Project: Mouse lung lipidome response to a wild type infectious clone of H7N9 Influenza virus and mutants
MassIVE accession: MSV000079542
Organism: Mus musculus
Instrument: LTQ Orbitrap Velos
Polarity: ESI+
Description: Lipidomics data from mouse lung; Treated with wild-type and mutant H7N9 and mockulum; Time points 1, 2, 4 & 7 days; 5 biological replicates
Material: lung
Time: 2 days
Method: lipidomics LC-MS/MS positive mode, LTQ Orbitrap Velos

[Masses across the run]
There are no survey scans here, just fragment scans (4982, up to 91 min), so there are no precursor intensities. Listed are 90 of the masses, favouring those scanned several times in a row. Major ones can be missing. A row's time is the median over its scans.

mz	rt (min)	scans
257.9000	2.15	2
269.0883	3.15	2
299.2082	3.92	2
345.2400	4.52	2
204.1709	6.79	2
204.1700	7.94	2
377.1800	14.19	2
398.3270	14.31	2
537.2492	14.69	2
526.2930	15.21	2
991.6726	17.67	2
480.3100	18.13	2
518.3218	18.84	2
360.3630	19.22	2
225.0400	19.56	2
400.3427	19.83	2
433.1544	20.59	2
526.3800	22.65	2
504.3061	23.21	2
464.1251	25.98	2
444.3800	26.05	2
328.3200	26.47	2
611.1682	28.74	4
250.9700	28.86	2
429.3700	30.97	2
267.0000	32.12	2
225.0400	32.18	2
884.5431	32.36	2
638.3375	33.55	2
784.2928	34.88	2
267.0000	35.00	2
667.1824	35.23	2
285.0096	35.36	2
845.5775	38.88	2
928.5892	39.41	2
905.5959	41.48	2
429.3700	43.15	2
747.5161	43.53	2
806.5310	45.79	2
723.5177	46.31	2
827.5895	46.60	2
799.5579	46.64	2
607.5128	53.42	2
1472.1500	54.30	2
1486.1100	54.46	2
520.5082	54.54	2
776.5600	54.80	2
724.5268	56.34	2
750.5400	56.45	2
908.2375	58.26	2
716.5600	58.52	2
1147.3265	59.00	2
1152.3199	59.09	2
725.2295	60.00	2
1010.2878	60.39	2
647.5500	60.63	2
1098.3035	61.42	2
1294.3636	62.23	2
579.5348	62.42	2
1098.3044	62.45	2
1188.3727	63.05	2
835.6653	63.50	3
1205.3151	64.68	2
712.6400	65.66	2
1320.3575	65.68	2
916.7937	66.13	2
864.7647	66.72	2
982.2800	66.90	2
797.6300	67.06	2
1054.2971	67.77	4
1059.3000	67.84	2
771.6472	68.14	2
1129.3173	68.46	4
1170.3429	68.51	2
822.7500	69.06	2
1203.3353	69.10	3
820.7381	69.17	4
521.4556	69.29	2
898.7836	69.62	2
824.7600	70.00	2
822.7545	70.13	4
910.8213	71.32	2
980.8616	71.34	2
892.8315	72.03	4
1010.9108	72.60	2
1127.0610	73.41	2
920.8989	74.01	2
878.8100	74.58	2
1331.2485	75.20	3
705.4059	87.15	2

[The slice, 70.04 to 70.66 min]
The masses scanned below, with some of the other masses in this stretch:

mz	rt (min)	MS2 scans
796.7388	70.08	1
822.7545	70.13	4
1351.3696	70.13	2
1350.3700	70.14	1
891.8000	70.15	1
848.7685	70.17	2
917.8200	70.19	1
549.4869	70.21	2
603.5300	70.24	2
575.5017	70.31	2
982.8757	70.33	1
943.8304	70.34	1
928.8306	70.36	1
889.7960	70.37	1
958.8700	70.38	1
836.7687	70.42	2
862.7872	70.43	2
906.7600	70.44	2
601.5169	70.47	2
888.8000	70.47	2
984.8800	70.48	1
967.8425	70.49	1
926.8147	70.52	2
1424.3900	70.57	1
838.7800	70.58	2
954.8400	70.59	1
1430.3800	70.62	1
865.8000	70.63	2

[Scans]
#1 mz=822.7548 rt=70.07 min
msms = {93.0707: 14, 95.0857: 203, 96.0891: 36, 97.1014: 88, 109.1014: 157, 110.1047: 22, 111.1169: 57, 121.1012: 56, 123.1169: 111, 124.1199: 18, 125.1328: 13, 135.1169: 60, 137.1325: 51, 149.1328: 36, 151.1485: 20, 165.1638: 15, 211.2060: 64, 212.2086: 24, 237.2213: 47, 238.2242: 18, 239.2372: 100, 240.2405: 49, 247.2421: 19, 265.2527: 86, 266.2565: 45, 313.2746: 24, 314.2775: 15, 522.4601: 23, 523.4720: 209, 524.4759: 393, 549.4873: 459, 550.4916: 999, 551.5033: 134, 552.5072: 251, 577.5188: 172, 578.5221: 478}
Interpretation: Lipid: TG 48:1 (C51H96O6, [M+NH4]+).
Peaks:
577.5188 C37H69O4+
551.5033 C35H67O4+
549.4873 C35H65O4+
523.4720 C33H63O4+
265.2527 C18H33O+
239.2372 C16H31O+
237.2213 C16H29O+
211.2060 C14H27O+
137.1325 C10H17+
135.1169 C10H15+
123.1169 C9H15+
121.1012 C9H13+
111.1169 C8H15+
109.1014 C8H13+
97.1014 C7H13+
95.0857 C7H11+

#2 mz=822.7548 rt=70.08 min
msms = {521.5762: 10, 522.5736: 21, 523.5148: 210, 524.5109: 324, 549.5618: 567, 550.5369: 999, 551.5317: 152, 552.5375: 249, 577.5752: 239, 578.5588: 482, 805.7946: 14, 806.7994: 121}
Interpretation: Ion formula probably C51H100NO6+.

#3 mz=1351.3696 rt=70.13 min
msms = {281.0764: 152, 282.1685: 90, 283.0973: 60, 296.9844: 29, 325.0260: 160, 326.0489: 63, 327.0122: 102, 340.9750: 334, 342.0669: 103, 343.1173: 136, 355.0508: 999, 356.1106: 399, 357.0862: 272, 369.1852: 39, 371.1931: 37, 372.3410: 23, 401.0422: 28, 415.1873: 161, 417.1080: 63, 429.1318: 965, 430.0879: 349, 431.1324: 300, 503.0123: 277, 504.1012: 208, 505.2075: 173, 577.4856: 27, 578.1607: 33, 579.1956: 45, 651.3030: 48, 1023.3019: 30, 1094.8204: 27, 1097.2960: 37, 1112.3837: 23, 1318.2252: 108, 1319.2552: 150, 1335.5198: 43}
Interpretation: Reads as siloxane background ion. A better scan would help confirm this. Estimated probability 0.93.

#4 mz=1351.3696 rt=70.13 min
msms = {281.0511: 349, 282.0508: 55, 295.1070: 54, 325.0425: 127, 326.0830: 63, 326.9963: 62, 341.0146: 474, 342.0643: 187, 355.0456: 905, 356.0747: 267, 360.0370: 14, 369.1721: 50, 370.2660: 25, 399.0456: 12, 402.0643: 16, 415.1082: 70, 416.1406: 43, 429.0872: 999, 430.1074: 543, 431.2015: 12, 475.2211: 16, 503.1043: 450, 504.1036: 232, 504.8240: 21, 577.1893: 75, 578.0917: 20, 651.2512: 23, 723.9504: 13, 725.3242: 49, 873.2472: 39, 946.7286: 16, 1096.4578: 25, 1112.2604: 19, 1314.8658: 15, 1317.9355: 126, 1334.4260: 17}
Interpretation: Reads as siloxane background ion. A better scan would help confirm this. Estimated probability 0.93.

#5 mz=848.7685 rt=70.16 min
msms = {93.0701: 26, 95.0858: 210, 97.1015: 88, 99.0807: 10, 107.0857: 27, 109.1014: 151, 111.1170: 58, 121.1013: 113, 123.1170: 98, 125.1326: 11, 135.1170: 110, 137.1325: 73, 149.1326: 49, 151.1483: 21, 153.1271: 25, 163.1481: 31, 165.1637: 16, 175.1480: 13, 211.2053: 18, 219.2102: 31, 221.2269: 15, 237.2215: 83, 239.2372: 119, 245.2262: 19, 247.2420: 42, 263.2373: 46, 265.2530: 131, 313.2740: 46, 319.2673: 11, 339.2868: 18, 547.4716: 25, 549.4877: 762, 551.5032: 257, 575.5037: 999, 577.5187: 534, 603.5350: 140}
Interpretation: [M+NH4]+ of TG 50:2, C53H98O6 (rule-based lipid annotation).
Peaks:
603.5350 C39H71O4+
577.5187 C37H69O4+
575.5037 C37H67O4+
551.5032 C35H67O4+
549.4877 C35H65O4+
313.2740 C19H37O3+
265.2530 C18H33O+
263.2373 C18H31O+
247.2420 C18H31+
239.2372 C16H31O+
237.2215 C16H29O+
149.1326 C11H17+
137.1325 C10H17+
135.1170 C10H15+
123.1170 C9H15+
121.1013 C9H13+
111.1170 C8H15+
109.1014 C8H13+
97.1015 C7H13+
95.0858 C7H11+

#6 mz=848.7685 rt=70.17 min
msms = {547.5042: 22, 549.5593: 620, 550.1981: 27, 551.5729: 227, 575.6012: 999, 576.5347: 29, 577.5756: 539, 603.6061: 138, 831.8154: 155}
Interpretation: Ion formula C53H102NO6+; adduct and structure open. A better scan would help confirm this. Estimated probability 0.91.
Peaks:
603.6061 C41H79O2+
549.5593 C37H73O2+

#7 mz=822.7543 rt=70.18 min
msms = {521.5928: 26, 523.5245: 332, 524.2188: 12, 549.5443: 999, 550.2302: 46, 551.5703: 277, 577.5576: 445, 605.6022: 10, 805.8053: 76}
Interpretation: Ion formula C51H100NO6+; adduct and structure open. A better scan would help confirm this.

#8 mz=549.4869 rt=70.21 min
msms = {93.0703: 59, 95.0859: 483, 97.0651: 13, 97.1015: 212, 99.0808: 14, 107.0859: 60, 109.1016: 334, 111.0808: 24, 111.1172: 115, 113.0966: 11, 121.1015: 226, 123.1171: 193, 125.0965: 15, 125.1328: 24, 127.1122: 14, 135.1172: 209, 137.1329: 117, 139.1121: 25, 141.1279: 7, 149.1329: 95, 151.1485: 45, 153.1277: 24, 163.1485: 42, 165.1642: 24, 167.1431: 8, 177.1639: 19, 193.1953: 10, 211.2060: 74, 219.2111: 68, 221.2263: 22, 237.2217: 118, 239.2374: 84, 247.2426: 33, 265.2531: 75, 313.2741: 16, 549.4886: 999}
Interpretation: C35H65O4+; most likely C35H66O5 as [M+H-H2O]+. No structure assigned. Estimated probability 0.92. Class: Glycerolipids.
Peaks:
549.4886 C35H65O4+ (precursor)
265.2531 C18H33O+
247.2426 C18H31+
239.2374 C16H31O+
237.2217 C16H29O+
221.2263 C16H29+
219.2111 C16H27+
211.2060 C14H27O+
165.1642 C12H21+
163.1485 C12H19+
153.1277 C10H17O+
151.1485 C11H19+
149.1329 C11H17+
139.1121 C9H15O+
137.1329 C10H17+
135.1172 C10H15+
125.1328 C9H17+
123.1171 C9H15+
121.1015 C9H13+
111.1172 C8H15+
111.0808 C7H11O+
109.1016 C8H13+
107.0859 C8H11+
97.1015 C7H13+
95.0859 C7H11+
93.0703 C7H9+

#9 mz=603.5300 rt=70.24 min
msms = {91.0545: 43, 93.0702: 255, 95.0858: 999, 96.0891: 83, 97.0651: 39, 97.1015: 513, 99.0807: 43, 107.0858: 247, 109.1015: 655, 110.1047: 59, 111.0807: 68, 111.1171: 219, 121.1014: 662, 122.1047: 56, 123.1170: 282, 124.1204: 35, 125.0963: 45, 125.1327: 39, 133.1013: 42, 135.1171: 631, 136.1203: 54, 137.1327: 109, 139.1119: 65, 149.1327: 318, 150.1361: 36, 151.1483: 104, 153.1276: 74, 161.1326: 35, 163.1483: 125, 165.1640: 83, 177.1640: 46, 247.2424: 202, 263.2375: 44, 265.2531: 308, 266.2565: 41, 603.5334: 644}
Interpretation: Fragments with one fitting formula: 165.1640 C12H21+, 163.1483 C12H19+, 153.1276 C10H17O+, 151.1483 C11H19+, 149.1327 C11H17+, 137.1327 C10H17+, 135.1171 C10H15+, 123.1170 C9H15+, 121.1014 C9H13+, 111.1171 C8H15+, 111.0807 C7H11O+, 109.1015 C8H13+, 107.0858 C8H11+, 97.1015 C7H13+, 95.0858 C7H11+, 93.0702 C7H9+. No formula scored well. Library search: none.

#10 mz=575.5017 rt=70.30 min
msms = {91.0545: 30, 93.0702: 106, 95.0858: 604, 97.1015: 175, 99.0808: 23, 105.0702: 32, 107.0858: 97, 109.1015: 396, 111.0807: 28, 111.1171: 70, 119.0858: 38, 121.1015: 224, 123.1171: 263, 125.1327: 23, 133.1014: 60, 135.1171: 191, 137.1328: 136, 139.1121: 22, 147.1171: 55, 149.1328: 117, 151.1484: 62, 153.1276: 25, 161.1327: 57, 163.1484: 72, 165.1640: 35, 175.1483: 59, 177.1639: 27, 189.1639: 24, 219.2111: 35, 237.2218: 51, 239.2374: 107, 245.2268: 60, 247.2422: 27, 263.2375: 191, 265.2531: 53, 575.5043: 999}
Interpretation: C37H67O4+; most likely C37H68O5 as [M+H-H2O]+. No structure assigned. Estimated probability 0.95. Class: Glycerolipids.
Peaks:
575.5043 C37H67O4+ (precursor)
265.2531 C18H33O+
263.2375 C18H31O+
247.2422 C18H31+
245.2268 C18H29+
239.2374 C16H31O+
237.2218 C16H29O+
219.2111 C16H27+
177.1639 C13H21+
175.1483 C13H19+
165.1640 C12H21+
163.1484 C12H19+
161.1327 C12H17+
153.1276 C10H17O+
151.1484 C11H19+
149.1328 C11H17+
147.1171 C11H15+
137.1328 C10H17+
135.1171 C10H15+
133.1014 C10H13+
123.1171 C9H15+
121.1015 C9H13+
119.0858 C9H11+
111.1171 C8H15+
111.0807 C7H11O+
109.1015 C8H13+
107.0858 C8H11+
105.0702 C8H9+
97.1015 C7H13+
95.0858 C7H11+
93.0702 C7H9+
91.0545 C7H7+

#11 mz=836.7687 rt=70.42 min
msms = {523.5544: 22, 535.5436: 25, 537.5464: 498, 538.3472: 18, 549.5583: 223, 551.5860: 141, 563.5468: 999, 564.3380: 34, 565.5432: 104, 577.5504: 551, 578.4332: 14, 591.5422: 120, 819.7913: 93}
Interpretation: Ion formula C52H102NO6+; adduct and structure open. A better scan would help confirm this.

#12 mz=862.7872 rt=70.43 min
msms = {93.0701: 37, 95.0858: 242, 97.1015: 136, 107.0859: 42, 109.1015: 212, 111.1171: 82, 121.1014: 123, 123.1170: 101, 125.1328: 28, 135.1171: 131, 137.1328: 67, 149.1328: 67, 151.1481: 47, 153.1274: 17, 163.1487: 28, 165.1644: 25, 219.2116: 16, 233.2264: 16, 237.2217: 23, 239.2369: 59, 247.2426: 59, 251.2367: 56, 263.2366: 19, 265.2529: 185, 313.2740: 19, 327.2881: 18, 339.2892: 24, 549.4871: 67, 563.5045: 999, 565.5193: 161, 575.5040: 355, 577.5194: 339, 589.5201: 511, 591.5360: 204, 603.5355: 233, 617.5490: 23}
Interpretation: [M+NH4]+ of TG 51:2, C54H100O6 (rule-based lipid annotation).
Peaks:
603.5355 C39H71O4+
591.5360 C38H71O4+
589.5201 C38H69O4+
577.5194 C37H69O4+
575.5040 C37H67O4+
565.5193 C36H69O4+
563.5045 C36H67O4+
549.4871 C35H65O4+
265.2529 C18H33O+
251.2367 C17H31O+
247.2426 C18H31+
239.2369 C16H31O+
151.1481 C11H19+
149.1328 C11H17+
137.1328 C10H17+
135.1171 C10H15+
123.1170 C9H15+
121.1014 C9H13+
111.1171 C8H15+
109.1015 C8H13+
107.0859 C8H11+
97.1015 C7H13+
95.0858 C7H11+

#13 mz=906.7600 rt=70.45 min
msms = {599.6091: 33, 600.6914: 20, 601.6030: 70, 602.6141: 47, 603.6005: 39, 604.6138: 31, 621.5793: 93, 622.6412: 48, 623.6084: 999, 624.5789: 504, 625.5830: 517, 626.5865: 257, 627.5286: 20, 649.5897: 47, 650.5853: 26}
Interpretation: Ion formula probably C58H100NO6+. A better scan would help confirm this.

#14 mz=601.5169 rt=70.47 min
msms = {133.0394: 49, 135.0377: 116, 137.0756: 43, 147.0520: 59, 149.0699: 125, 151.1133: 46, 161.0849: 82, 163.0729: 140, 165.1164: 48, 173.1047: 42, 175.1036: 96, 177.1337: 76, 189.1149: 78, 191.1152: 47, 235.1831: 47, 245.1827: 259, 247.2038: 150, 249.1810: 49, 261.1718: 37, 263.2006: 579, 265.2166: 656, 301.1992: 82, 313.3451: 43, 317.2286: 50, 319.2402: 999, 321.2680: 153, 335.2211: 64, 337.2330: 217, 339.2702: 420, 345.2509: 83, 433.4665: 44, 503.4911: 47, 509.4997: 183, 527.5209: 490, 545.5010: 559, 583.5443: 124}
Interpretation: Ion formula probably C39H69O4+. A better scan would help confirm this.

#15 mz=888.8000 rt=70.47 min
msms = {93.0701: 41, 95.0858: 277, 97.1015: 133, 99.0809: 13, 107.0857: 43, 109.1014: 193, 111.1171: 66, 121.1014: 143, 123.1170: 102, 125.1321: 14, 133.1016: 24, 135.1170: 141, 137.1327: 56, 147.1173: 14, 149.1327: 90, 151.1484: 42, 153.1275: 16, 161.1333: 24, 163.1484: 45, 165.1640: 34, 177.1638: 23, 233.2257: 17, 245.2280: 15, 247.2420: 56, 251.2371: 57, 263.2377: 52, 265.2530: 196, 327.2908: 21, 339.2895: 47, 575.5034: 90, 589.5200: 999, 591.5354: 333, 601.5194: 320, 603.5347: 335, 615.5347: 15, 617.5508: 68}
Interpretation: triacylglycerol; TG 53:3; C56H102O6; [M+NH4]+.
Peaks:
617.5508 C40H73O4+
603.5347 C39H71O4+
601.5194 C39H69O4+
591.5354 C38H71O4+
589.5200 C38H69O4+
575.5034 C37H67O4+
339.2895 C21H39O3+
265.2530 C18H33O+
263.2377 C18H31O+
251.2371 C17H31O+
247.2420 C18H31+
163.1484 C12H19+
151.1484 C11H19+
149.1327 C11H17+
137.1327 C10H17+
135.1170 C10H15+
123.1170 C9H15+
121.1014 C9H13+
111.1171 C8H15+
109.1014 C8H13+
107.0857 C8H11+
97.1015 C7H13+
95.0858 C7H11+
93.0701 C7H9+

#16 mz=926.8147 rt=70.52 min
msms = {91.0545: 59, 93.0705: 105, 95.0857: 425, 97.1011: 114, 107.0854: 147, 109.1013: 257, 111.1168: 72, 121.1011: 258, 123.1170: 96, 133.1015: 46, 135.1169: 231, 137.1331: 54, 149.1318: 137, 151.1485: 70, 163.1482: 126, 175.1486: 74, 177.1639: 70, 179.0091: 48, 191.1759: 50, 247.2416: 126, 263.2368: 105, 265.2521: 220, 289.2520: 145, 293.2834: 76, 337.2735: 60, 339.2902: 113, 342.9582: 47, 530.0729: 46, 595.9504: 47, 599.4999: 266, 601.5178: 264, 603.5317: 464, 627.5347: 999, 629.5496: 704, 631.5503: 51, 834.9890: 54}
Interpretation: [M+NH4]+ of TG 56:5, C59H104O6 (rule-based lipid annotation).
Peaks:
629.5496 C41H73O4+
627.5347 C41H71O4+
601.5178 C39H69O4+
339.2902 C21H39O3+
337.2735 C21H37O3+
293.2834 C20H37O+
289.2520 C20H33O+
265.2521 C18H33O+
263.2368 C18H31O+
247.2416 C18H31+
177.1639 C13H21+
175.1486 C13H19+
163.1482 C12H19+
151.1485 C11H19+
149.1318 C11H17+
137.1331 C10H17+
135.1169 C10H15+
133.1015 C10H13+
123.1170 C9H15+
121.1011 C9H13+
111.1168 C8H15+
109.1013 C8H13+
107.0854 C8H11+
97.1011 C7H13+
95.0857 C7H11+
93.0705 C7H9+
91.0545 C7H7+

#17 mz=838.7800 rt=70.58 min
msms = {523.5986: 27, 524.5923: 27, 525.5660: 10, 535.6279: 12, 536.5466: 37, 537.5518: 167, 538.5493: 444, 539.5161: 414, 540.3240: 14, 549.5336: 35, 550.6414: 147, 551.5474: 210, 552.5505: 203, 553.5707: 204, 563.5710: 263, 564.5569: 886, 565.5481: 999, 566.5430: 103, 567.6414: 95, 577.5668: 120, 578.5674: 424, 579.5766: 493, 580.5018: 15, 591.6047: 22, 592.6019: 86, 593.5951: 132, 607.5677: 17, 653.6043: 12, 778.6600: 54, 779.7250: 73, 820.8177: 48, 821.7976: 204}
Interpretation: Ion formula probably C52H102NO6+. The selected precursor is its M+2 isotope peak.

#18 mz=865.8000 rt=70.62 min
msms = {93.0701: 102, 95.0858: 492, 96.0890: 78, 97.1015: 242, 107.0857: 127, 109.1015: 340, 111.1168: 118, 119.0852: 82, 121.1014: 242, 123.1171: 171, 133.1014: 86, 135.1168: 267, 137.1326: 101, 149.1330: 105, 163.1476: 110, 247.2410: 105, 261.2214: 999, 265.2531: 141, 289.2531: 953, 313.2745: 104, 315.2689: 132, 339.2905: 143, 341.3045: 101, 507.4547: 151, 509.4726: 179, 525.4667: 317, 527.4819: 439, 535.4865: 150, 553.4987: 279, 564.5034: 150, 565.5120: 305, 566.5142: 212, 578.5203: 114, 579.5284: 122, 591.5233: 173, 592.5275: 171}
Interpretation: Fragments with one fitting formula: 163.1476 C12H19+, 149.1330 C11H17+, 137.1326 C10H17+, 135.1168 C10H15+, 133.1014 C10H13+, 123.1171 C9H15+, 121.1014 C9H13+, 119.0852 C9H11+, 111.1168 C8H15+, 109.1015 C8H13+, 107.0857 C8H11+, 97.1015 C7H13+, 95.0858 C7H11+, 93.0701 C7H9+. No formula scored well. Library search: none.

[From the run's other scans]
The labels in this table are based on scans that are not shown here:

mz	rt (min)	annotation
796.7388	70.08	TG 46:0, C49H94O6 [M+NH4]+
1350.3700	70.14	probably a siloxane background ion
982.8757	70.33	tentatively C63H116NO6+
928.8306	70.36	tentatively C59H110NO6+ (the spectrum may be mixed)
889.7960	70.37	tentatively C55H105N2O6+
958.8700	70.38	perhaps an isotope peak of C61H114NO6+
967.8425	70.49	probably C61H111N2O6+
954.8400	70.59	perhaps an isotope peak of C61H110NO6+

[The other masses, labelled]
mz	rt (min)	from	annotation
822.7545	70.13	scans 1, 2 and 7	TG 48:1, C51H96O6 [M+NH4]+
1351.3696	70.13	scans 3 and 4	probably a siloxane background ion
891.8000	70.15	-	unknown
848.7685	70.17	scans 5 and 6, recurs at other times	TG 50:2, C53H98O6 [M+NH4]+ (perhaps background, or a peak's tail)
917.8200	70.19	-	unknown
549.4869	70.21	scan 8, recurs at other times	probably C35H66O5 [M+H-H2O]+ (perhaps background, or a peak's tail)
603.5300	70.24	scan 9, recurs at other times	unknown (perhaps background, or a peak's tail)
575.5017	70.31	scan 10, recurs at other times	probably C37H68O5 [M+H-H2O]+ (perhaps background, or a peak's tail)
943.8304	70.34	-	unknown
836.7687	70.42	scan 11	probably C52H102NO6+
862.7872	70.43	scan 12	TG 51:2, C54H100O6 [M+NH4]+
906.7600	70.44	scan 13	tentatively C58H100NO6+
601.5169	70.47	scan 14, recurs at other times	tentatively C39H69O4+ (perhaps background, or a peak's tail)
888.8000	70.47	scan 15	TG 53:3, C56H102O6 [M+NH4]+
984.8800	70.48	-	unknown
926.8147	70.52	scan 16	TG 56:5, C59H104O6 [M+NH4]+
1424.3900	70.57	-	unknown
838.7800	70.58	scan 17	perhaps an isotope peak of C52H102NO6+
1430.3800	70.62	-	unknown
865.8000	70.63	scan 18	unknown